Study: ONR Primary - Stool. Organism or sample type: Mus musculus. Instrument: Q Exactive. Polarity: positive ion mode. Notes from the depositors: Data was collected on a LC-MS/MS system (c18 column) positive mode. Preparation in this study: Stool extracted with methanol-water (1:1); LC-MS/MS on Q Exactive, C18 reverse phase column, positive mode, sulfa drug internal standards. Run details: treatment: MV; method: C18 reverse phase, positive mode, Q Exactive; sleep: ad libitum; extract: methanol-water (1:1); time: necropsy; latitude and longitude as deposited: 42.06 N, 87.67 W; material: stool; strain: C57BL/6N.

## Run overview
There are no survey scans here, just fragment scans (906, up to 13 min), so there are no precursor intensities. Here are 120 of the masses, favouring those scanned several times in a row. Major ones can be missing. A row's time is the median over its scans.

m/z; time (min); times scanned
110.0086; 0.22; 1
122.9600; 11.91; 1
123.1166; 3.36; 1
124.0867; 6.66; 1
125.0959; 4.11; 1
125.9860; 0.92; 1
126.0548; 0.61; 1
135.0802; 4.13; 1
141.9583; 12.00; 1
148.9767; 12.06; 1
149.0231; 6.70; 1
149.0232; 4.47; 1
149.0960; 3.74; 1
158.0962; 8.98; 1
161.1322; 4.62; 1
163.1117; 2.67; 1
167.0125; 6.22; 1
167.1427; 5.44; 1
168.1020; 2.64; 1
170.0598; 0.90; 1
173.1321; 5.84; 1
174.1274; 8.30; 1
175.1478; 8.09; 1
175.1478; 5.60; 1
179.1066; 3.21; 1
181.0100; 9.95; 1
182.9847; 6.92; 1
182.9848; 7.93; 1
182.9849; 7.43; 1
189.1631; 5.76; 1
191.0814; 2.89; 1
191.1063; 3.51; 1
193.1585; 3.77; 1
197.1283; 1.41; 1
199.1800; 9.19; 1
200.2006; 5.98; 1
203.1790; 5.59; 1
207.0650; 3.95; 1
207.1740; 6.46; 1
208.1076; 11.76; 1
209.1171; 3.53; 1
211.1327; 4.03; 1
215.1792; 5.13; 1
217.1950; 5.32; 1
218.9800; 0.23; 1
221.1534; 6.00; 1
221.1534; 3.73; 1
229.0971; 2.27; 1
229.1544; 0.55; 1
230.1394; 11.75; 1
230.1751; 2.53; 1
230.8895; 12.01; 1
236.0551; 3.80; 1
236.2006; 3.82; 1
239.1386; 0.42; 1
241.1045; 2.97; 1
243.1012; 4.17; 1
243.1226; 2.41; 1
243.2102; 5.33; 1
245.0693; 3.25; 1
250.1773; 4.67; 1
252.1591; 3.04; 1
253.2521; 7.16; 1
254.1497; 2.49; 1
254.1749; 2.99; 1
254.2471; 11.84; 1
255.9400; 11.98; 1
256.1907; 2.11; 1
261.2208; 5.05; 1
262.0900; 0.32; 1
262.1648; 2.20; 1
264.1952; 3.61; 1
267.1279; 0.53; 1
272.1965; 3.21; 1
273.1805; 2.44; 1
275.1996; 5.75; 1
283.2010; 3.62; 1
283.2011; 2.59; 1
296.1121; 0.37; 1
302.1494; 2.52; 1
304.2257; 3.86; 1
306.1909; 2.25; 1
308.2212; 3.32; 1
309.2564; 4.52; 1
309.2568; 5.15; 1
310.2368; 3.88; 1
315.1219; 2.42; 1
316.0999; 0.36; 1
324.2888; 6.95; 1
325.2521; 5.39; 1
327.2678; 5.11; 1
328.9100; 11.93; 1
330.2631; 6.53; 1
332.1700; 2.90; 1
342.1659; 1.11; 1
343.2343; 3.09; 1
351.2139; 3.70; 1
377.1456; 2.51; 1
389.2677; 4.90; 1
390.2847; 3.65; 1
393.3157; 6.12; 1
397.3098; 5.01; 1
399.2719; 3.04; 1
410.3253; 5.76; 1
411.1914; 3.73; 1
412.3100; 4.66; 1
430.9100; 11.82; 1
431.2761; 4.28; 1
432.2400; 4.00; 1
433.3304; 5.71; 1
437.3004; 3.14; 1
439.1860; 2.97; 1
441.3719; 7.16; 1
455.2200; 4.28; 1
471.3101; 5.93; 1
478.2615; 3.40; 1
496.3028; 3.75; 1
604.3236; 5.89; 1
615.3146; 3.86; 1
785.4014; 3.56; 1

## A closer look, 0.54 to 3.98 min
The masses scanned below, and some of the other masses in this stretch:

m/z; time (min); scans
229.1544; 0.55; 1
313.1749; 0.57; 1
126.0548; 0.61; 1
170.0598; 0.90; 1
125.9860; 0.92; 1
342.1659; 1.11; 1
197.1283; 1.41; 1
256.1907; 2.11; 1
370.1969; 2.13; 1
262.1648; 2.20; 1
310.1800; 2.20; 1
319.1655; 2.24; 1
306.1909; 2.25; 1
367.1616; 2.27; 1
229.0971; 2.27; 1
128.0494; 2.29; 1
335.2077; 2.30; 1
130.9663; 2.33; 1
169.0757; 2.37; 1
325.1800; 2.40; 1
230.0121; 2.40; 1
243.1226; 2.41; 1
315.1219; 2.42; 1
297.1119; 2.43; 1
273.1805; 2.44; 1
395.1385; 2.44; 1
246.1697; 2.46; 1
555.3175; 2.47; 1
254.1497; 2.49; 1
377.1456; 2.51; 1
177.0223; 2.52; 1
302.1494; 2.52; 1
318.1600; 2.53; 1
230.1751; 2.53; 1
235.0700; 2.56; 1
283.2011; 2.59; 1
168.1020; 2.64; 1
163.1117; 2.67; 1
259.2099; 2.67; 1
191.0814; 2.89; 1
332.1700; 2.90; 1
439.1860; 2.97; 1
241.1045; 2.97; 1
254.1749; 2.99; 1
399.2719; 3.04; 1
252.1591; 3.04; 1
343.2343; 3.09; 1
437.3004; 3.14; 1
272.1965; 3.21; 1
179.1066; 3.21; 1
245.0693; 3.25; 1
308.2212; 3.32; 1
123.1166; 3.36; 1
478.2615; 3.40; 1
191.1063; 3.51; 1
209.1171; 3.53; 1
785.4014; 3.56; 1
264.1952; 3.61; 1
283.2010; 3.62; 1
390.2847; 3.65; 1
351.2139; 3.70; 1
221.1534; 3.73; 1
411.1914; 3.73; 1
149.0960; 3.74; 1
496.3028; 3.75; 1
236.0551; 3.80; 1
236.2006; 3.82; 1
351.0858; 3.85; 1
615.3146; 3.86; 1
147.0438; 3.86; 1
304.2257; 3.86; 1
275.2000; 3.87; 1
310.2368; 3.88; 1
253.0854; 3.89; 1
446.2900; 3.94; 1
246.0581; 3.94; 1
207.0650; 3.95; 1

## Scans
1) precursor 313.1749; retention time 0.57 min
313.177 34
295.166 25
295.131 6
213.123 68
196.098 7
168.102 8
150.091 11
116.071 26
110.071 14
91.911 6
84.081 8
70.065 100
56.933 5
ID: Tentatively CC(C)(C)OC(=O)N1CCCC1C(=O)N1CCCC1C(=O)O or a related isomer (C15H24N2O5, [M+H]+). Confidence 0.60.
Peak assignments: 313.177 precursor | 295.166 C15H23N2O4+ (H2O lost) | 213.123 C10H17N2O3+ | 168.102 C9H14NO2+ | 150.091 C9H12NO+ | 116.071 C5H10NO2+ | 84.081 C5H10N+ | 70.065 C4H8N+

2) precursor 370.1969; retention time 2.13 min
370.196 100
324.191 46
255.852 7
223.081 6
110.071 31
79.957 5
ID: C17H28N3O6+; most likely C17H27N3O6 as [M+H]+. No structure assigned. A better scan would help confirm this. Confidence 0.82.
Peak assignments: 370.196 precursor | 324.191 C16H26N3O4+ (CH2O2 lost) | 110.071 C5H8N3+
Possible structures for C17H27N3O6 [M+H]+ (probability): O=C(O)CCCCCCCCC(O)C(=O)NC(Cc1cnc[nH]1)C(=O)O (in silico): 7% | O=C(O)CCCCCCCC(O)CC(=O)NC(Cc1cnc[nH]1)C(=O)O (in silico): 4% | none of these: 89%

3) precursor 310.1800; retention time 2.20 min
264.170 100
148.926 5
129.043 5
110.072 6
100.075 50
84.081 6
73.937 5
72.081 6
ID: By mass alone: 84.081 C5H10N+, 72.081 C4H10N+.

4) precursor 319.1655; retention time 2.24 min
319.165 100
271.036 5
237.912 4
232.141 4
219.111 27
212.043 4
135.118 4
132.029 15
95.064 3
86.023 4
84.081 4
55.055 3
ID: Tentative composition C17H23N2O4+. A better scan would help confirm this.

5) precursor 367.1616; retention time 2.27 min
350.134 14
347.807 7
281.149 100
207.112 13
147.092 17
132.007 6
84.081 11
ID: Tentative composition C16H23N4O6+. A better scan would help confirm this. Confidence 0.76.
Peak assignments: 350.134 C16H20N3O6+ (NH3 lost) | 281.149 C14H21N2O4+ (C2H2N2O2 lost) | 207.112 C11H15N2O2+ | 147.092 C9H11N2+ | 84.081 C5H10N+

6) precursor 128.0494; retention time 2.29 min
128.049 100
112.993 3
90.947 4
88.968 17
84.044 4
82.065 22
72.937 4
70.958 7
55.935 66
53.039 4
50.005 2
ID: Composition C9H6N+; not identified further. Another ion of the same compound would help confirm this.

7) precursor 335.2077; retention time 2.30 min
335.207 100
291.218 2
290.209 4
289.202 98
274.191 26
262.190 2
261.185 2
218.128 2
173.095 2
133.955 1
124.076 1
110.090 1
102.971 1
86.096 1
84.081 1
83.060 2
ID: Candidate ion formulas, none certain: C17H27N4O3+ 0.71. Top candidate: [M+H]+ of C17H26N4O3. Assuming C17H27N4O3+: assigned product ions: 289.202 C16H25N4O+, 274.191 C16H24N3O+. Neutral losses: CH2O2 to 289.202.

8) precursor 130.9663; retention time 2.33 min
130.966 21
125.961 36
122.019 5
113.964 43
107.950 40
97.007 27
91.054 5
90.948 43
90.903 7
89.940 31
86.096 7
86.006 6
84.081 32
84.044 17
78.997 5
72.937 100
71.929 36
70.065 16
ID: Probably not a sample metabolite as such: iron adduct ion, FeC2H5NO2+. Confidence 0.97.

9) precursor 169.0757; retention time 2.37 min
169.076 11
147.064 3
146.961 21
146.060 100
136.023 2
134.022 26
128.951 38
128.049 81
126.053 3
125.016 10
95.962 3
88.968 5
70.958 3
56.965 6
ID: Probably not a sample metabolite as such: calcium adduct ion, CaC5H13N4+. Confidence 0.74.

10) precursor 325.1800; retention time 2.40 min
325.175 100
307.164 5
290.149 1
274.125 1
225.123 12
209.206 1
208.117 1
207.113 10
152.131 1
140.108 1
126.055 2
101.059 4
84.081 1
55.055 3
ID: By mass alone: 101.059 C5H9O2+, 84.081 C5H10N+, 55.055 C4H7+.

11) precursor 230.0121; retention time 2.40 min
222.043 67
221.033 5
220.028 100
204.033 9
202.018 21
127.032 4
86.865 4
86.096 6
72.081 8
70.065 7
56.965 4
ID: Neutral losses: CO to 202.018.

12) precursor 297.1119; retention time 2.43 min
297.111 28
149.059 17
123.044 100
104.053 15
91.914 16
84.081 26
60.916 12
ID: By mass alone: 123.044 C7H7O2+, 84.081 C5H10N+. Commonly read as 84.081 (lysine or pipecolate immonium), though other structures fit.

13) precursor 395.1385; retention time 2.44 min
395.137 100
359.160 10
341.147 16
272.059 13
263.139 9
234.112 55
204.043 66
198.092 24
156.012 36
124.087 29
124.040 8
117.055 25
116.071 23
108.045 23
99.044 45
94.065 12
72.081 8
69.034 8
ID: C17H23N4O5S+; most likely C17H22N4O5S as [M+H]+. No structure assigned. A better scan would help confirm this. Confidence 0.87.
Peak assignments: 395.137 precursor | 272.059 C11H14NO5S+ | 263.139 C14H19N2O3+ | 234.112 C13H16NO3+ | 198.092 C13H12NO+ | 156.012 C6H6NO2S+ | 124.087 C6H10N3+ | 124.040 C6H6NO2+ | 117.055 C5H9O3+ | 116.071 C5H10NO2+ | 108.045 C6H6NO+ | 99.044 C5H7O2+ | 94.065 C6H8N+ | 72.081 C4H10N+ | 69.034 C4H5O+

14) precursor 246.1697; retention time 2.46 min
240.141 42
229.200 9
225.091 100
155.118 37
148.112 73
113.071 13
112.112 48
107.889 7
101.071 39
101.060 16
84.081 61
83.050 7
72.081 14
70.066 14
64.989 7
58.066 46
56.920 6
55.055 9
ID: Tentative composition C12H24NO4+. Confidence 0.81.
Peak assignments: 148.112 C10H14N+ | 112.112 C7H14N+ | 101.060 C5H9O2+ | 84.081 C5H10N+ | 83.050 C5H7O+ | 72.081 C4H10N+ | 70.066 C4H8N+ | 58.066 C3H8N+ | 55.055 C4H7+

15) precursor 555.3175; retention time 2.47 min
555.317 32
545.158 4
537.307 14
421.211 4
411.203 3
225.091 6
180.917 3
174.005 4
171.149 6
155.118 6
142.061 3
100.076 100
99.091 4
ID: Tentative composition C30H43N4O6+. A better scan would help confirm this. Confidence 0.69.
Peak assignments: 555.317 precursor | 537.307 C30H41N4O5+ (H2O lost) | 421.211 C25H29N2O4+ | 225.091 C15H13O2+ | 171.149 C9H19N2O+ | 155.118 C8H15N2O+ | 100.076 C5H10NO+ | 99.091 C5H11N2+

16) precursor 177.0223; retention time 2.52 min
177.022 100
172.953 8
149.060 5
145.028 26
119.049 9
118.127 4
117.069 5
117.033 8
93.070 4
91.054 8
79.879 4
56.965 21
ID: Probably not a sample metabolite as such: calcium adduct ion, CaC8H9O2+. Confidence 0.54.

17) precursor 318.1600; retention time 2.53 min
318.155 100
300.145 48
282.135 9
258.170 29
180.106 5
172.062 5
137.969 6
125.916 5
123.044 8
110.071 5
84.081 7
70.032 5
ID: By mass alone: 84.081 C5H10N+.

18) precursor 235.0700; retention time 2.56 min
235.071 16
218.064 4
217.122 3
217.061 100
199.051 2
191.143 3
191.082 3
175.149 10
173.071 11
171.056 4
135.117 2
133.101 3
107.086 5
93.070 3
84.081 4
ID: C11H11N2O4+; most likely C11H10N2O4 as [M+H]+. No structure assigned. Confidence 0.78.
Peak assignments: 235.071 precursor | 217.061 C11H9N2O3+ (H2O lost) | 173.071 C10H9N2O+ (CH2O3 lost) | 107.086 C8H11+

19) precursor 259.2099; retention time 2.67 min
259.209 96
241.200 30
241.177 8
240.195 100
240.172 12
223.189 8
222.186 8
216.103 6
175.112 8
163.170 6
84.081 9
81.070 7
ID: No confident match or formula.

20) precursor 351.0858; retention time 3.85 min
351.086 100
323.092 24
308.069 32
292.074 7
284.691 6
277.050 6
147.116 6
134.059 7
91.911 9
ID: Tentative composition C20H15O6+. Confidence 0.87.
Peak assignments: 351.086 precursor | 323.092 C19H15O5+ (CO lost) | 308.069 C18H12O5+• | 292.074 C18H12O4+• | 277.050 C17H9O4+ (C3H6O2 lost)

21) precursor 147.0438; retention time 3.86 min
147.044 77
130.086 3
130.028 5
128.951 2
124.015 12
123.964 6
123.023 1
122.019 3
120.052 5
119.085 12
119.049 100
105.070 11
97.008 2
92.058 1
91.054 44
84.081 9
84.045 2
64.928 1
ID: Composition C9H7O2+; not identified further. Confidence 1.00.
Peak assignments: 147.044 precursor | 119.049 C8H7O+ (CO lost) | 91.054 C7H7+ (C2O2 lost)

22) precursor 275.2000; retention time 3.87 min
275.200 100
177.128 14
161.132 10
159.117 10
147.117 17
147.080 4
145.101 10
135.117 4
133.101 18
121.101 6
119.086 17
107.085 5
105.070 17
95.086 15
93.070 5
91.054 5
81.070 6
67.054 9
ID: Composition C18H27O2+; not identified further. Confidence 1.00. Class: Fatty Acyls.
Peak assignments: 275.200 precursor | 177.128 C12H17O+ (C6H10O lost) | 161.132 C12H17+ | 159.117 C12H15+ | 147.117 C11H15+ | 147.080 C10H11O+ | 145.101 C11H13+ | 135.117 C10H15+ | 133.101 C10H13+ | 121.101 C9H13+ | 119.086 C9H11+ | 107.085 C8H11+ | 105.070 C8H9+ | 95.086 C7H11+ | 93.070 C7H9+ | 91.054 C7H7+ | 81.070 C6H9+ | 67.054 C5H7+

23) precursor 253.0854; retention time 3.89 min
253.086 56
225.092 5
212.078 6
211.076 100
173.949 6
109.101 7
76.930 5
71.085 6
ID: Composition C16H13O3+; not identified further. Confidence 0.98.
Peak assignments: 253.086 precursor | 211.076 C14H11O2+ (C2H2O lost)

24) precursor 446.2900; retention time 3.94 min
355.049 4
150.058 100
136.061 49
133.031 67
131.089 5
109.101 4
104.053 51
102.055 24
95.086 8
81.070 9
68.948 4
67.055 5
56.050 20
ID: C23H44NO5S+; most likely C23H43NO5S as [M+H]+. No structure assigned. Confidence 0.91.
Peak assignments: 150.058 C5H12NO2S+ | 133.031 C5H9O2S+ | 131.089 C7H15S+ | 104.053 C4H10NS+ | 102.055 C4H8NO2+ | 95.086 C7H11+ | 81.070 C6H9+ | 67.055 C5H7+ | 56.050 C3H6N+

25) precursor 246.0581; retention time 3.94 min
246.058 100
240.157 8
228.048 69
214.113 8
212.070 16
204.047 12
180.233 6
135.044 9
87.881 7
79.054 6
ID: C13H12NO2S+; most likely C13H11NO2S as [M+H]+. No structure assigned. Confidence 0.91.
Peak assignments: 246.058 precursor | 228.048 C13H10NOS+ (H2O lost) | 212.070 C13H10NO2+ (H2S lost) | 204.047 C11H10NOS+ (C2H2O lost) | 135.044 C8H7O2+ | 79.054 C6H7+

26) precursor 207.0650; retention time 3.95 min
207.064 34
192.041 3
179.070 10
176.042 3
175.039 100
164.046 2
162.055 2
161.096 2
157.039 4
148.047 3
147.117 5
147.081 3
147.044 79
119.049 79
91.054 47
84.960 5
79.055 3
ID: [M+H-H2O]+ of Sinapic acid (C11H12O5); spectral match. COc1cc(C=CC(=O)O)cc(OC)c1O A positional isomer or stereoisomer could give the same spectrum.
Peak assignments: 207.064 precursor | 179.070 C10H11O3+ (CO lost) | 175.039 C10H7O3+ (CH4O lost) | 147.044 C9H7O2+ coumaroyl acylium | 119.049 C8H7O+ (C3H4O3 lost) | 91.054 C7H7+ benzyl/tropylium

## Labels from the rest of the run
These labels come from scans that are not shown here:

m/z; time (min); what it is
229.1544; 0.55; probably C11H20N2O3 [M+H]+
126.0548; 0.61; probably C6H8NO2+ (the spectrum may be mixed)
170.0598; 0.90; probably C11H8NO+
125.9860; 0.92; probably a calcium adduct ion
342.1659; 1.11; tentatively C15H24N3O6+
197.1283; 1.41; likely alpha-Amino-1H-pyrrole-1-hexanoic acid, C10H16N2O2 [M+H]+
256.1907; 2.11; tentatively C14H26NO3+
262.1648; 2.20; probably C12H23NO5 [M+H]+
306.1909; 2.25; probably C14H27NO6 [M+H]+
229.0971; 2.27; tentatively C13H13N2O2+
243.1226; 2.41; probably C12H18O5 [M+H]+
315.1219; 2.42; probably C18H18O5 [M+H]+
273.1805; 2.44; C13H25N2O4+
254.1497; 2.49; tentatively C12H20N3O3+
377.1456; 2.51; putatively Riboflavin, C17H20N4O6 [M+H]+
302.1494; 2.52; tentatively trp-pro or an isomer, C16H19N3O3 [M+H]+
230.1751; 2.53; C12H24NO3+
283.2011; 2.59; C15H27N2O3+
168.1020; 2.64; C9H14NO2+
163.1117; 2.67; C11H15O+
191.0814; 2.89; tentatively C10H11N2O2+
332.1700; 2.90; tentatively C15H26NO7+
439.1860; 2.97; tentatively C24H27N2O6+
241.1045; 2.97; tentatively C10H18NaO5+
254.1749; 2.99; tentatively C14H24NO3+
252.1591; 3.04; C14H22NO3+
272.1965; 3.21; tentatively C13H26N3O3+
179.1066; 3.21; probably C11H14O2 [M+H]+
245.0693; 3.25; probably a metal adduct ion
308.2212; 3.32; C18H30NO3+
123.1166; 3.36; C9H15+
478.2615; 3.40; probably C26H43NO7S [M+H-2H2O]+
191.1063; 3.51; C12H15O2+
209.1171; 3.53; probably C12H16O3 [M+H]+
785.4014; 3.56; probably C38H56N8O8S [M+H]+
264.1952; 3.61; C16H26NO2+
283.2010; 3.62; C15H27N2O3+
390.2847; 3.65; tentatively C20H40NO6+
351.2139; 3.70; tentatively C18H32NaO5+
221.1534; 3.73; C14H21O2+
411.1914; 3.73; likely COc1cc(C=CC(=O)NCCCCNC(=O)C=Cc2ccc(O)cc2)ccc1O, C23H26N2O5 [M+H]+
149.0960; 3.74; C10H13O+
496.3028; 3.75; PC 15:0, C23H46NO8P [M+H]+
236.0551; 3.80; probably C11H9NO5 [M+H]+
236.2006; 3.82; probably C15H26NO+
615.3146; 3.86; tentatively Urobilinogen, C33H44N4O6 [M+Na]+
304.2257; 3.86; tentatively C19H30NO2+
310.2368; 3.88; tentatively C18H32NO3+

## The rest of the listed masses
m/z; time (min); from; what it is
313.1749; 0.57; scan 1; tentatively CC(C)(C)OC(=O)N1CCCC1C(=O)N1CCCC1C(=O)O or an isomer, C15H24N2O5 [M+H]+, usually a lab contaminant
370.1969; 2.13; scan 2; probably C17H27N3O6 [M+H]+
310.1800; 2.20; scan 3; unknown
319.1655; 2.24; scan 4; tentatively C17H23N2O4+
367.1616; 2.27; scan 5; tentatively C16H23N4O6+
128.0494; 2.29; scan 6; probably C9H6N+
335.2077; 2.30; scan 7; unknown
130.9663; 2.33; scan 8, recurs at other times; probably an iron adduct ion (perhaps background, or a peak's tail)
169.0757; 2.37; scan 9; probably a calcium adduct ion
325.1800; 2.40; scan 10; unknown
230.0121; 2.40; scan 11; unknown
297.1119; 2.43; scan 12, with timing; probably [M+H-H2O]+ of the molecule that gives 315.1219 (C18H18O5)
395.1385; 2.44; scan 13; probably C17H22N4O5S [M+H]+
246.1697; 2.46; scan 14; tentatively C12H24NO4+
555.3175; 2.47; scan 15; tentatively C30H43N4O6+
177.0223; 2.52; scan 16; probably a calcium adduct ion
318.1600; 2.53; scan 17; unknown
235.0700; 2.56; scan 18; probably C11H10N2O4 [M+H]+
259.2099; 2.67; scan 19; unknown
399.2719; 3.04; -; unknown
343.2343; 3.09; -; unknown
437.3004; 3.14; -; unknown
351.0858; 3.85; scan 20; tentatively C20H15O6+
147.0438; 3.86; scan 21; C9H7O2+
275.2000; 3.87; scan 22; C18H27O2+
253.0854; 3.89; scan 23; C16H13O3+
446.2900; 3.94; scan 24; probably C23H43NO5S [M+H]+
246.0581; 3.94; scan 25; probably C13H11NO2S [M+H]+
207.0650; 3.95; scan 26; putatively Sinapic acid, C11H12O5 [M+H-H2O]+

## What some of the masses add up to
- At 2.42 min, 2 masses probably come from one molecule, C18H18O5: 315.1219 [M+H]+ and 297.1119 [M+H-H2O]+.